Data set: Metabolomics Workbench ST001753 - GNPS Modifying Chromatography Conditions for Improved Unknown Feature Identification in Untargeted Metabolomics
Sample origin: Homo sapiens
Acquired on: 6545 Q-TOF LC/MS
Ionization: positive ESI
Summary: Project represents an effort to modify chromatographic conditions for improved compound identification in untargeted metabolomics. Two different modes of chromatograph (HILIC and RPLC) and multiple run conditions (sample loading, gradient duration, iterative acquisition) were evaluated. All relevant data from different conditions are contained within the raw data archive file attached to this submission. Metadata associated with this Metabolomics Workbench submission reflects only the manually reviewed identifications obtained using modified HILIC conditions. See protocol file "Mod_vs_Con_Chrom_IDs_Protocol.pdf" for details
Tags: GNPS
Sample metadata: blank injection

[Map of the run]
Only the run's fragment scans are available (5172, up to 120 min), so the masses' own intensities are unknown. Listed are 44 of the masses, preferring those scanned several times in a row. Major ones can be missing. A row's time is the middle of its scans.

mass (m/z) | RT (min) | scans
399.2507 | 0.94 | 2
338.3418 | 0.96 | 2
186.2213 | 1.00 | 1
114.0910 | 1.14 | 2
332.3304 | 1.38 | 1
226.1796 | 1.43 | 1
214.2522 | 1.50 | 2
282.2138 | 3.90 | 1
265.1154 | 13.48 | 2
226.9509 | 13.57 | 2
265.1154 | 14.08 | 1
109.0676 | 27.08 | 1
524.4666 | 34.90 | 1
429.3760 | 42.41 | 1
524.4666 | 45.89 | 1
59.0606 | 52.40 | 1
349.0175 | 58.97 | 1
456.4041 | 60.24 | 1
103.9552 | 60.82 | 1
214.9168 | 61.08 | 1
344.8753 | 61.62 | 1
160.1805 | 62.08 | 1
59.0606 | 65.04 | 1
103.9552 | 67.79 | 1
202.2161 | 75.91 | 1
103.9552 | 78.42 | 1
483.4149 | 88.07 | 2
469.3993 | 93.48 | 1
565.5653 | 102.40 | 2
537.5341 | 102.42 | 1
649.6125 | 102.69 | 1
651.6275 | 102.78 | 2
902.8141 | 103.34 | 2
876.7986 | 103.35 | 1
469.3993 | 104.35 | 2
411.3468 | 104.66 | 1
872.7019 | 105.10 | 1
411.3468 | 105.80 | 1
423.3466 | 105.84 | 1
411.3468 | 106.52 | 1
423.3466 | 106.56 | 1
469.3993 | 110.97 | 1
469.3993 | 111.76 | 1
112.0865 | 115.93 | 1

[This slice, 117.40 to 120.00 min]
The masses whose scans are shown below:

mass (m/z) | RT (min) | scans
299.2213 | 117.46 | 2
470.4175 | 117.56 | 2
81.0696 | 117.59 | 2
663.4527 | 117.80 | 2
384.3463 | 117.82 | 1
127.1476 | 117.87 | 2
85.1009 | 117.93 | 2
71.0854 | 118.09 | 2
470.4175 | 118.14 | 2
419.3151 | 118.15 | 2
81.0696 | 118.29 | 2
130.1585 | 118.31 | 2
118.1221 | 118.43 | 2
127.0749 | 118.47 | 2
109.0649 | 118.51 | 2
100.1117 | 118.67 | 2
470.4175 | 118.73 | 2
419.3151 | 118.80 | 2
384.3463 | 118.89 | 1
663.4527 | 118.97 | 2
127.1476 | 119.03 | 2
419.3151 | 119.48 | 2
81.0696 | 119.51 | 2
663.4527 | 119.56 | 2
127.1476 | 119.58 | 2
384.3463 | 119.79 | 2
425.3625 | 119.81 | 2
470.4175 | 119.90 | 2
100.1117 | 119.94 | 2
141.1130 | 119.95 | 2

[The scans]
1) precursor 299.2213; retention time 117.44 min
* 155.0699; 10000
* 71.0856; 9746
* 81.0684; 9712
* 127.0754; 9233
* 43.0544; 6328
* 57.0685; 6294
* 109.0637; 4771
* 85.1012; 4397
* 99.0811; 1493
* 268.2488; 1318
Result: Ion formula probably C17H31O4+. Another ion of the same compound would help confirm this.
Annotated peaks: 43.0544 = C3H7+ | 71.0856 = C5H11+ | 85.1012 = C6H13+ | 99.0811 = C6H11O+ | 127.0754 = C7H11O2+ | 155.0699 = C8H11O3+

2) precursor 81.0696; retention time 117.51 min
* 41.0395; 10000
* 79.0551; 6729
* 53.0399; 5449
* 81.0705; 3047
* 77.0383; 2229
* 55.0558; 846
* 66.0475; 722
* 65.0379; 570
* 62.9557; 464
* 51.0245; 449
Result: Ion formula probably C6H9+. May be an in-source fragment.

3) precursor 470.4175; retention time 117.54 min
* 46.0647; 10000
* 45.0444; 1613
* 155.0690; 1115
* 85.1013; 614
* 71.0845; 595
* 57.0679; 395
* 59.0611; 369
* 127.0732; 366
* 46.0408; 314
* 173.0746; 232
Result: By mass alone: 85.1013 C6H13+, 71.0845 C5H11+, 46.0647 C2H8N+. Ranked ion formulas (unconfirmed): C28H56NO4+ 0.43.

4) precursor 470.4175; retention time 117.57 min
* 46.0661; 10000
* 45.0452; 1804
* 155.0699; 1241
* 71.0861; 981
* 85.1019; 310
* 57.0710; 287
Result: By mass alone: 71.0861 C5H11+, 46.0661 C2H8N+. Ranked ion formulas (unconfirmed): C28H56NO4+ 0.45.

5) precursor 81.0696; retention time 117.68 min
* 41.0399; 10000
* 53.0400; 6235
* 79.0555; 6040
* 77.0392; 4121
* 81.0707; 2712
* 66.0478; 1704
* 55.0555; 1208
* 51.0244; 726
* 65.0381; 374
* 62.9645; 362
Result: Ion formula probably C6H9+. May be an in-source fragment.

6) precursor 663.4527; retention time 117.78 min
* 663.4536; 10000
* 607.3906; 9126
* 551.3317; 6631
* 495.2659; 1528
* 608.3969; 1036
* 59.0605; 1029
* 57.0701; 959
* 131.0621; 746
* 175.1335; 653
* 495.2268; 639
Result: [M+H]+ of C42H63O4P, probably Tris(2,4-di-tert-butylphenyl)phosphate, CC(C)(C)c1ccc(OP(=O)(Oc2ccc(C(C)(C)C)cc2C(C)(C)C)Oc2ccc(C(C)(C)C)cc2C(C)(C)C)c(C(C)(C)C)c1. Likely class: Organic phosphoric acids and derivatives.
Annotated peaks: 57.0701 = C4H9+ (*C(C)(C)C) | 495.2659 = C30H40O4P+ | 551.3317 = C34H48O4P+ | 607.3906 = C38H56O4P+ (loss of C4H8) | 663.4536 = precursor
Possible structures for C42H63O4P [M+H]+ (probability): Tris(2,4-di-tert-butylphenyl)phosphate, CC(C)(C)c1ccc(OP(=O)(Oc2ccc(C(C)(C)C)cc2C(C)(C)C)Oc2ccc(C(C)(C)C)cc2C(C)(C)C)c(C(C)(C)C)c1, p=74% | something else, p=26%

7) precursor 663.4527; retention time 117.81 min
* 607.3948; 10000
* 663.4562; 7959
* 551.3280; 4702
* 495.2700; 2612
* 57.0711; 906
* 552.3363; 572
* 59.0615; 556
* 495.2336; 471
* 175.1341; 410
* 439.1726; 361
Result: [M+H]+ of C42H63O4P, probably Tris(2,4-di-tert-butylphenyl)phosphate, CC(C)(C)c1ccc(OP(=O)(Oc2ccc(C(C)(C)C)cc2C(C)(C)C)Oc2ccc(C(C)(C)C)cc2C(C)(C)C)c(C(C)(C)C)c1. Likely class: Organic phosphoric acids and derivatives.
Annotated peaks: 551.3280 = C34H48O4P+ | 607.3948 = C38H56O4P+ (loss of C4H8) | 663.4562 = precursor
Possible structures for C42H63O4P [M+H]+ (probability): Tris(2,4-di-tert-butylphenyl)phosphate, CC(C)(C)c1ccc(OP(=O)(Oc2ccc(C(C)(C)C)cc2C(C)(C)C)Oc2ccc(C(C)(C)C)cc2C(C)(C)C)c(C(C)(C)C)c1, p=75% | something else, p=25%

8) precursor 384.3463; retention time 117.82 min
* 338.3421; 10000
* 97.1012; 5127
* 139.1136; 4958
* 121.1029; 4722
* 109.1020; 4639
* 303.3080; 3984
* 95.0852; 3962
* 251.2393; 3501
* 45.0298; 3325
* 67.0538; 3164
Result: Precursor loses CH2O2 to 338.3421. By mass alone: 109.1020 C8H13+, 97.1012 C7H13+, 95.0852 C7H11+, 67.0538 C5H7+.

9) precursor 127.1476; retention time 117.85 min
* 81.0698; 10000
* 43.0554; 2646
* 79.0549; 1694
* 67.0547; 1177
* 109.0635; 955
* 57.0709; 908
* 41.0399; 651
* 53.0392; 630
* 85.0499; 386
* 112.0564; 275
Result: Ion formula probably C9H19+. The call may need more than this one scan. Much of the strong signal is not assigned to this ion.

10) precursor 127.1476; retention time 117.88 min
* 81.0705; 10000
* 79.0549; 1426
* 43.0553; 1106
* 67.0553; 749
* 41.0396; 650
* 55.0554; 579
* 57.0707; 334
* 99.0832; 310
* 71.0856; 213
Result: Composition C9H19+; not identified further. Much of the strong signal is not assigned to this ion.

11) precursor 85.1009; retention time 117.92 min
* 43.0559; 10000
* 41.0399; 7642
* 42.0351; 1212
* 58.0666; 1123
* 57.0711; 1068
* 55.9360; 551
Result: Composition C6H13+; not identified further. May be an in-source fragment. Much of the strong signal is not assigned to this ion.

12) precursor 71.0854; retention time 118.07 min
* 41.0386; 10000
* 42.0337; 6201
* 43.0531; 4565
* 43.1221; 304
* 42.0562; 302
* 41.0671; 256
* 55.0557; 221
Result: Composition C5H11+; not identified further.
Annotated peaks: 41.0386 = C3H5+ (loss of C2H6) | 43.0531 = C3H7+ (loss of C2H4)

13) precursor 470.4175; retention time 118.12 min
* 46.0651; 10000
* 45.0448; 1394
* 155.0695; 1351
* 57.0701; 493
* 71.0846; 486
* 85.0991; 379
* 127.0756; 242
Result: Ranked ion formulas (unconfirmed): C28H56NO4+ 0.53. Assuming C28H56NO4+: fragment formulas: 155.0695 C8H11O3+, 71.0846 C5H11+, 57.0701 C4H9+, 46.0651 C2H8N+.

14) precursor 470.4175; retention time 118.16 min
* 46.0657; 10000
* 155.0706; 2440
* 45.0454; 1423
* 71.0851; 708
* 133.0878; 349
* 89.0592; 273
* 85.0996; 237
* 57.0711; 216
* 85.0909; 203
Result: By mass alone: 71.0851 C5H11+, 46.0657 C2H8N+. Ranked ion formulas (unconfirmed): C28H56NO4+ 0.41.

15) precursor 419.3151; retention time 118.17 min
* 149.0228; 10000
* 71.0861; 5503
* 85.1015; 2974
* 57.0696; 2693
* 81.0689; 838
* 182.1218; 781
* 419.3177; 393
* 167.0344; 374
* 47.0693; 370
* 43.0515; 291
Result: Ranked ion formulas (unconfirmed): C26H43O4+ 0.88. Assuming C26H43O4+: assigned product ions: 149.0228 C8H5O3+, 85.1015 C6H13+, 81.0689 C6H9+, 71.0861 C5H11+, 57.0696 C4H9+. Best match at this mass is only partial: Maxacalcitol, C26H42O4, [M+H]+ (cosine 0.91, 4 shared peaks).

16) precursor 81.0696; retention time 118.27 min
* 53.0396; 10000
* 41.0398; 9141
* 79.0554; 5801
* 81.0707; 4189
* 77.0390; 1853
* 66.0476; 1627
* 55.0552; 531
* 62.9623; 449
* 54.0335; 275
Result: Ion formula probably C6H9+.

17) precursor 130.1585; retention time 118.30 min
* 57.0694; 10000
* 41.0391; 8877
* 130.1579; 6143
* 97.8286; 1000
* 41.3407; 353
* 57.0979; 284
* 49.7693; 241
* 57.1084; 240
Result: Composition C8H20N+; not identified further. Likely class: Organonitrogen compounds.
Annotated peaks: 41.0391 = C3H5+ | 57.0694 = C4H9+ (loss of C4H11N) | 130.1579 = precursor

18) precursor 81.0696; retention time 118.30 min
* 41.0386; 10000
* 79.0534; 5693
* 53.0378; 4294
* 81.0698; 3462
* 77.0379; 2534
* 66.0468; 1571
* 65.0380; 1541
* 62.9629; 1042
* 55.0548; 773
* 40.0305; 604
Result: Ion formula probably C6H9+.
Annotated peaks: 41.0386 = C3H5+ (loss of C3H4) | 53.0378 = C4H5+ (loss of C2H4) | 55.0548 = C4H7+ (loss of C2H2) | 65.0380 = C5H5+ (loss of CH4) | 81.0698 = precursor

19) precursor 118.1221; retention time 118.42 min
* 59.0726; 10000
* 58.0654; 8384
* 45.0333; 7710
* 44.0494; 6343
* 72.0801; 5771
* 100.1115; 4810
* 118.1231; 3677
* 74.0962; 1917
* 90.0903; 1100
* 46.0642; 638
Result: [M+H]+ of C6H15NO, probably N,N-Diethylethanolamine, CCN(CC)CCO. Likely class: Organonitrogen compounds.
Annotated peaks: 44.0494 = C2H6N+ (loss of C4H10O) | 45.0333 = C2H5O+ (loss of C4H11N) | 46.0642 = C2H8N+ (loss of C4H8O) | 58.0654 = C3H8N+ (loss of C3H8O) | 72.0801 = C4H10N+ (loss of C2H6O) | 74.0962 = C4H12N+ (loss of C2H4O) | 90.0903 = C4H12NO+ (loss of C2H4) | 100.1115 = C6H14N+ (loss of H2O) | 118.1231 = precursor
Possible structures for C6H15NO [M+H]+ (probability): N,N-Diethylethanolamine, CCN(CC)CCO, p=80% | something else, p=20%

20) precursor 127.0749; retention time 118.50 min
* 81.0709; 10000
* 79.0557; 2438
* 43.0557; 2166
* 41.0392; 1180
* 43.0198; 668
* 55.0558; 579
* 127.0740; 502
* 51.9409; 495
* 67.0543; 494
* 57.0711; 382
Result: Ion formula probably C7H11O2+. Another ion of the same compound would help confirm this.
Annotated peaks: 41.0392 = C3H5+ (loss of C4H6O2) | 67.0543 = C5H7+ (loss of C2H4O2) | 81.0709 = C6H9+ (loss of CH2O2) | 127.0740 = precursor

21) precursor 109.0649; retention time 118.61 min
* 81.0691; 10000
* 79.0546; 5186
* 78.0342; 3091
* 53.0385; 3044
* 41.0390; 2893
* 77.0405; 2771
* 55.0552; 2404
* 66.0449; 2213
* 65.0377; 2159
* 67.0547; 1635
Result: Likely formula C7H8O ([M+H]+, ion C7H9O+).
Annotated peaks: 41.0390 = C3H5+ (loss of C4H4O) | 53.0385 = C4H5+ (loss of C3H4O) | 55.0552 = C4H7+ (loss of C3H2O) | 65.0377 = C5H5+ (loss of C2H4O) | 67.0547 = C5H7+ (loss of C2H2O) | 79.0546 = C6H7+ (loss of CH2O) | 81.0691 = C6H9+ (loss of CO)

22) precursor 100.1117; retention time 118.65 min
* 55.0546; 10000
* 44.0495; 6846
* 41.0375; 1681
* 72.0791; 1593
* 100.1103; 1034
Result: Likely formula C6H13N ([M+H]+, ion C6H14N+).
Annotated peaks: 41.0375 = C3H5+ (loss of C3H9N) | 44.0495 = C2H6N+ (loss of C4H8) | 55.0546 = C4H7+ (loss of C2H7N)

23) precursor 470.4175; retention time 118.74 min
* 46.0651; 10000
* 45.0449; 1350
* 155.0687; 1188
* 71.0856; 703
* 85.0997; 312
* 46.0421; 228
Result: By mass alone: 71.0856 C5H11+, 46.0651 C2H8N+. Ranked ion formulas (unconfirmed): C28H56NO4+ 0.20.

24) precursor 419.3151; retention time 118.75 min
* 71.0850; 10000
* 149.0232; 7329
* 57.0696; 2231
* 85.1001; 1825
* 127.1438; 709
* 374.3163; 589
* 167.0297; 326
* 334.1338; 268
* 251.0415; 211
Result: Ranked ion formulas (unconfirmed): C26H43O4+ 0.70. Top candidate: [M+H]+ of C26H42O4. Assuming C26H43O4+: assigned ions: 149.0232 C8H5O3+, 71.0850 C5H11+, 57.0696 C4H9+. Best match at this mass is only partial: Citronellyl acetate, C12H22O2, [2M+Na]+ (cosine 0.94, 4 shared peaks).

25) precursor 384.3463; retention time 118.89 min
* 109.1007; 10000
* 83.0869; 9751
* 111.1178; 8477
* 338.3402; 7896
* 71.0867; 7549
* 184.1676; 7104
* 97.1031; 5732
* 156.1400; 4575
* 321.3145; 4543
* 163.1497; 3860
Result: Ion formula probably C23H46NO3+. The call may need more than this one scan.

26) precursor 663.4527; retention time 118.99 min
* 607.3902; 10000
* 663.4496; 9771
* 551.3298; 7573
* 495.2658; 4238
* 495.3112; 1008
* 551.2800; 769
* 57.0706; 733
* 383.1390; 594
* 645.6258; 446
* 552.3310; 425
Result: [M+H]+ of C42H63O4P, probably Tris(2,4-di-tert-butylphenyl)phosphate, CC(C)(C)c1ccc(OP(=O)(Oc2ccc(C(C)(C)C)cc2C(C)(C)C)Oc2ccc(C(C)(C)C)cc2C(C)(C)C)c(C(C)(C)C)c1.
Annotated peaks: 57.0706 = C4H9+ (*C(C)(C)C) | 383.1390 = C22H24O4P+ | 495.2658 = C30H40O4P+ | 551.3298 = C34H48O4P+ | 607.3902 = C38H56O4P+ (loss of C4H8) | 663.4496 = precursor
Possible structures for C42H63O4P [M+H]+ (probability): Tris(2,4-di-tert-butylphenyl)phosphate, CC(C)(C)c1ccc(OP(=O)(Oc2ccc(C(C)(C)C)cc2C(C)(C)C)Oc2ccc(C(C)(C)C)cc2C(C)(C)C)c(C(C)(C)C)c1, p=76% | something else, p=24%

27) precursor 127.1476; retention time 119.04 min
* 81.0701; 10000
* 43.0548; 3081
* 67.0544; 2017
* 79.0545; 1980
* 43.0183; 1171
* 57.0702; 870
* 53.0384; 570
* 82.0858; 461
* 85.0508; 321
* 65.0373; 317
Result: Composition C9H19+; not identified further. Much of the strong signal is not assigned to this ion.

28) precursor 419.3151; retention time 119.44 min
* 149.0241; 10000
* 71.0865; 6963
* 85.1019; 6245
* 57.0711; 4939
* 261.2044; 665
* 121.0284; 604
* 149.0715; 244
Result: Ranked ion formulas (unconfirmed): C26H43O4+ 0.82. Top candidate: [M+H]+ of C26H42O4. Assuming C26H43O4+: fragments: 261.2044 C14H29O4+, 149.0241 C8H5O3+, 121.0284 C7H5O2+, 85.1019 C6H13+, 71.0865 C5H11+. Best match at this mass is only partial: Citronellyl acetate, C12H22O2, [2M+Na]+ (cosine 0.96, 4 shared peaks).

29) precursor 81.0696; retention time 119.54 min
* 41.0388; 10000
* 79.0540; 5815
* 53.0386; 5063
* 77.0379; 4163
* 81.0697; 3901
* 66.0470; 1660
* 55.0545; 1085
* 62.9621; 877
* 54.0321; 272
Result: Ion formula probably C6H9+.
Annotated peaks: 41.0388 = C3H5+ (loss of C3H4) | 53.0386 = C4H5+ (loss of C2H4) | 55.0545 = C4H7+ (loss of C2H2) | 81.0697 = precursor

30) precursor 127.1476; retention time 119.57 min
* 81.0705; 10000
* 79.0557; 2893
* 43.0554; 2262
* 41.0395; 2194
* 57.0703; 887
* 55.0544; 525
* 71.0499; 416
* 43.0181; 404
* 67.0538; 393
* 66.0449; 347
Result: Composition C9H19+; not identified further. Much of the strong signal is not assigned to this ion.

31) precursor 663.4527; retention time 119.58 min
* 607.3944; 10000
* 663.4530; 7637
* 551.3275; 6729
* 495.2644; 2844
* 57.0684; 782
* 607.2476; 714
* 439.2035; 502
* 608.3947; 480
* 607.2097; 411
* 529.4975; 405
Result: [M+H]+ of C42H63O4P, probably Tris(2,4-di-tert-butylphenyl)phosphate, CC(C)(C)c1ccc(OP(=O)(Oc2ccc(C(C)(C)C)cc2C(C)(C)C)Oc2ccc(C(C)(C)C)cc2C(C)(C)C)c(C(C)(C)C)c1. Likely class: Organic phosphoric acids and derivatives.
Annotated peaks: 439.2035 = C26H32O4P+ | 495.2644 = C30H40O4P+ | 551.3275 = C34H48O4P+ | 607.3944 = C38H56O4P+ (loss of C4H8) | 663.4530 = precursor
Possible structures for C42H63O4P [M+H]+ (probability): Tris(2,4-di-tert-butylphenyl)phosphate, CC(C)(C)c1ccc(OP(=O)(Oc2ccc(C(C)(C)C)cc2C(C)(C)C)Oc2ccc(C(C)(C)C)cc2C(C)(C)C)c(C(C)(C)C)c1, p=75% | something else, p=25%

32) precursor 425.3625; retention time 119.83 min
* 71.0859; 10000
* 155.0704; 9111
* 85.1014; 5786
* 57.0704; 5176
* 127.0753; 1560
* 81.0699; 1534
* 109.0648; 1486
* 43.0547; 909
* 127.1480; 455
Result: Putatively DINCH (C26H48O4, [M+H]+): C(C)(C)CCCCCCOC(=O)C1CCCCC1C(=O)OCCCCCCC(C)C.
Annotated peaks: 57.0704 = C4H9+ (*CC(C)C) | 71.0859 = C5H11+ (*CCC(C)C) | 81.0699 = C6H9+ | 85.1014 = C6H13+ (*CCCC(C)C) | 109.0648 = C7H9O+ | 127.0753 = C7H11O2+ | 127.1480 = C9H19+ (*CCCCCCC(C)C) | 155.0704 = C8H11O3+

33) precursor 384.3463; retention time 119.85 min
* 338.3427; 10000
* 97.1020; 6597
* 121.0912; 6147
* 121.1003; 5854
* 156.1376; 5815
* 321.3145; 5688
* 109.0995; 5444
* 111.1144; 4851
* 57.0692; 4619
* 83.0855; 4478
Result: Likely formula C23H45NO3 ([M+H]+, ion C23H46NO3+).
Annotated peaks: 57.0692 = C4H9+ | 83.0855 = C6H11+ | 97.1020 = C7H13+ | 121.1003 = C9H13+ | 156.1376 = C9H18NO+ | 321.3145 = C22H41O+ (loss of CH5NO2) | 338.3427 = C22H44NO+ (loss of CH2O2)

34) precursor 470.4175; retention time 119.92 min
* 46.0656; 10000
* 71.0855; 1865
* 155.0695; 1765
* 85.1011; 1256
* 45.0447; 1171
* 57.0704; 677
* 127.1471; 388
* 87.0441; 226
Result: Ranked ion formulas (unconfirmed): C28H56NO4+ 0.54. Assuming C28H56NO4+: assigned ions: 155.0695 C8H11O3+, 85.1011 C6H13+, 71.0855 C5H11+, 57.0704 C4H9+, 46.0656 C2H8N+.

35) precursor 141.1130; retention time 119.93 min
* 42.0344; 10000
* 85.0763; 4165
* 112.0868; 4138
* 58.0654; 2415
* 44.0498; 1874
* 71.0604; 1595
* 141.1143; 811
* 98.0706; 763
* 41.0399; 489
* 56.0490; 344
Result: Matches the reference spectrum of Methenamine. Formula C6H12N4, ion [M+H]+, structure N12CN3CN(CN(C3)C1)C2.
Annotated peaks: 42.0344 = C2H4N+ (loss of C4H9N3) | 44.0498 = C2H6N+ (loss of C4H7N3) | 58.0654 = C3H8N+ (loss of C3H5N3) | 71.0604 = C3H7N2+ (loss of C3H6N2) | 85.0763 = C4H9N2+ (loss of C2H4N2) | 98.0706 = C4H8N3+ (loss of C2H5N) | 112.0868 = C5H10N3+ (loss of CH3N) | 141.1143 = precursor

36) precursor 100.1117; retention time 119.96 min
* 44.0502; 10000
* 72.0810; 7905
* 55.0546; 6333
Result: Likely formula C6H13N ([M+H]+, ion C6H14N+).
Annotated peaks: 44.0502 = C2H6N+ (loss of C4H8) | 55.0546 = C4H7+ (loss of C2H7N) | 72.0810 = C4H10N+ (loss of C2H4)

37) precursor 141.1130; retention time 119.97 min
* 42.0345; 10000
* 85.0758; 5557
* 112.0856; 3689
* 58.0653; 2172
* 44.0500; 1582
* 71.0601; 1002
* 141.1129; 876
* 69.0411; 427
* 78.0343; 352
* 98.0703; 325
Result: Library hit: Methenamine; C6H12N4; [M+H]+; C1N2CN3CN1CN(C2)C3. Class: Triazinanes.
Annotated peaks: 42.0345 = C2H4N+ (loss of C4H9N3) | 44.0500 = C2H6N+ (loss of C4H7N3) | 58.0653 = C3H8N+ (loss of C3H5N3) | 71.0601 = C3H7N2+ (loss of C3H6N2) | 85.0758 = C4H9N2+ (loss of C2H4N2) | 98.0703 = C4H8N3+ (loss of C2H5N) | 141.1129 = precursor

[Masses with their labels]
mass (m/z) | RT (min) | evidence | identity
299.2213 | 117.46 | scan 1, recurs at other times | tentatively C17H31O4+ (perhaps background, or a peak's tail)
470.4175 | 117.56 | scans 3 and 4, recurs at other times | no label (perhaps background, or a peak's tail)
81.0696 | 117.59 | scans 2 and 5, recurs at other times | tentatively C6H9+ (perhaps background, or a peak's tail)
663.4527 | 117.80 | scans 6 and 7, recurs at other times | likely Tris(2,4-di-tert-butylphenyl)phosphate, C42H63O4P [M+H]+, usually a lab contaminant (perhaps background, or a peak's tail)
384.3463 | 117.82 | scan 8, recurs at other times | no label (perhaps background, or a peak's tail)
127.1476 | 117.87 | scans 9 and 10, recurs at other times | tentatively C9H19+ (the spectrum may be mixed) (perhaps background, or a peak's tail)
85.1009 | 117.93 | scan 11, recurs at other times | probably C6H13+ (the spectrum may be mixed) (perhaps background, or a peak's tail)
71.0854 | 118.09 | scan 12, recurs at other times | C5H11+ (perhaps background, or a peak's tail)
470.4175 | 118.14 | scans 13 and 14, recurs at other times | no label (perhaps background, or a peak's tail)
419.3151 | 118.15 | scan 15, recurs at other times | no label (perhaps background, or a peak's tail)
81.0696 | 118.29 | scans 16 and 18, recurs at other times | tentatively C6H9+ (perhaps background, or a peak's tail)
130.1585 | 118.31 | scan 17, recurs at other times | C8H20N+ (perhaps background, or a peak's tail)
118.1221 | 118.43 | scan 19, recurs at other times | likely N,N-Diethylethanolamine, C6H15NO [M+H]+, usually a lab contaminant (perhaps background, or a peak's tail)
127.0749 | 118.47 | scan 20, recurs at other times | tentatively C7H11O2+ (perhaps background, or a peak's tail)
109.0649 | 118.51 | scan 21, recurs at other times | probably C7H8O [M+H]+ (perhaps background, or a peak's tail)
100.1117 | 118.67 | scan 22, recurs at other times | probably C6H13N [M+H]+ (perhaps background, or a peak's tail)
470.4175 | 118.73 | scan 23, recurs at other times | no label (perhaps background, or a peak's tail)
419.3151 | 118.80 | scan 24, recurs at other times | no label (perhaps background, or a peak's tail)
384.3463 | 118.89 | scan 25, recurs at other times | tentatively C23H46NO3+ (perhaps background, or a peak's tail)
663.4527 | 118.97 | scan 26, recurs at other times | likely Tris(2,4-di-tert-butylphenyl)phosphate, C42H63O4P [M+H]+, usually a lab contaminant (perhaps background, or a peak's tail)
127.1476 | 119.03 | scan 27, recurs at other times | probably C9H19+ (the spectrum may be mixed) (perhaps background, or a peak's tail)
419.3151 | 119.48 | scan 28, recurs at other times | no label (perhaps background, or a peak's tail)
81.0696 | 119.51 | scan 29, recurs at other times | tentatively C6H9+ (perhaps background, or a peak's tail)
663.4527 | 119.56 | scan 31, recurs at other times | likely Tris(2,4-di-tert-butylphenyl)phosphate, C42H63O4P [M+H]+, usually a lab contaminant (perhaps background, or a peak's tail)
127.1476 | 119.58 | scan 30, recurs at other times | probably C9H19+ (the spectrum may be mixed) (perhaps background, or a peak's tail)
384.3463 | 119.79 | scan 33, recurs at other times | probably C23H45NO3 [M+H]+ (perhaps background, or a peak's tail)
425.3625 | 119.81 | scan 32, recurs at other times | putatively DINCH, C26H48O4 [M+H]+, usually a lab contaminant (perhaps background, or a peak's tail)
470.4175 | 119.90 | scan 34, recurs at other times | no label (perhaps background, or a peak's tail)
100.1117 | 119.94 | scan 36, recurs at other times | probably C6H13N [M+H]+ (perhaps background, or a peak's tail)
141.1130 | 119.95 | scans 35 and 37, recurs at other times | putatively Methenamine, C6H12N4 [M+H]+, usually a lab contaminant (perhaps background, or a peak's tail)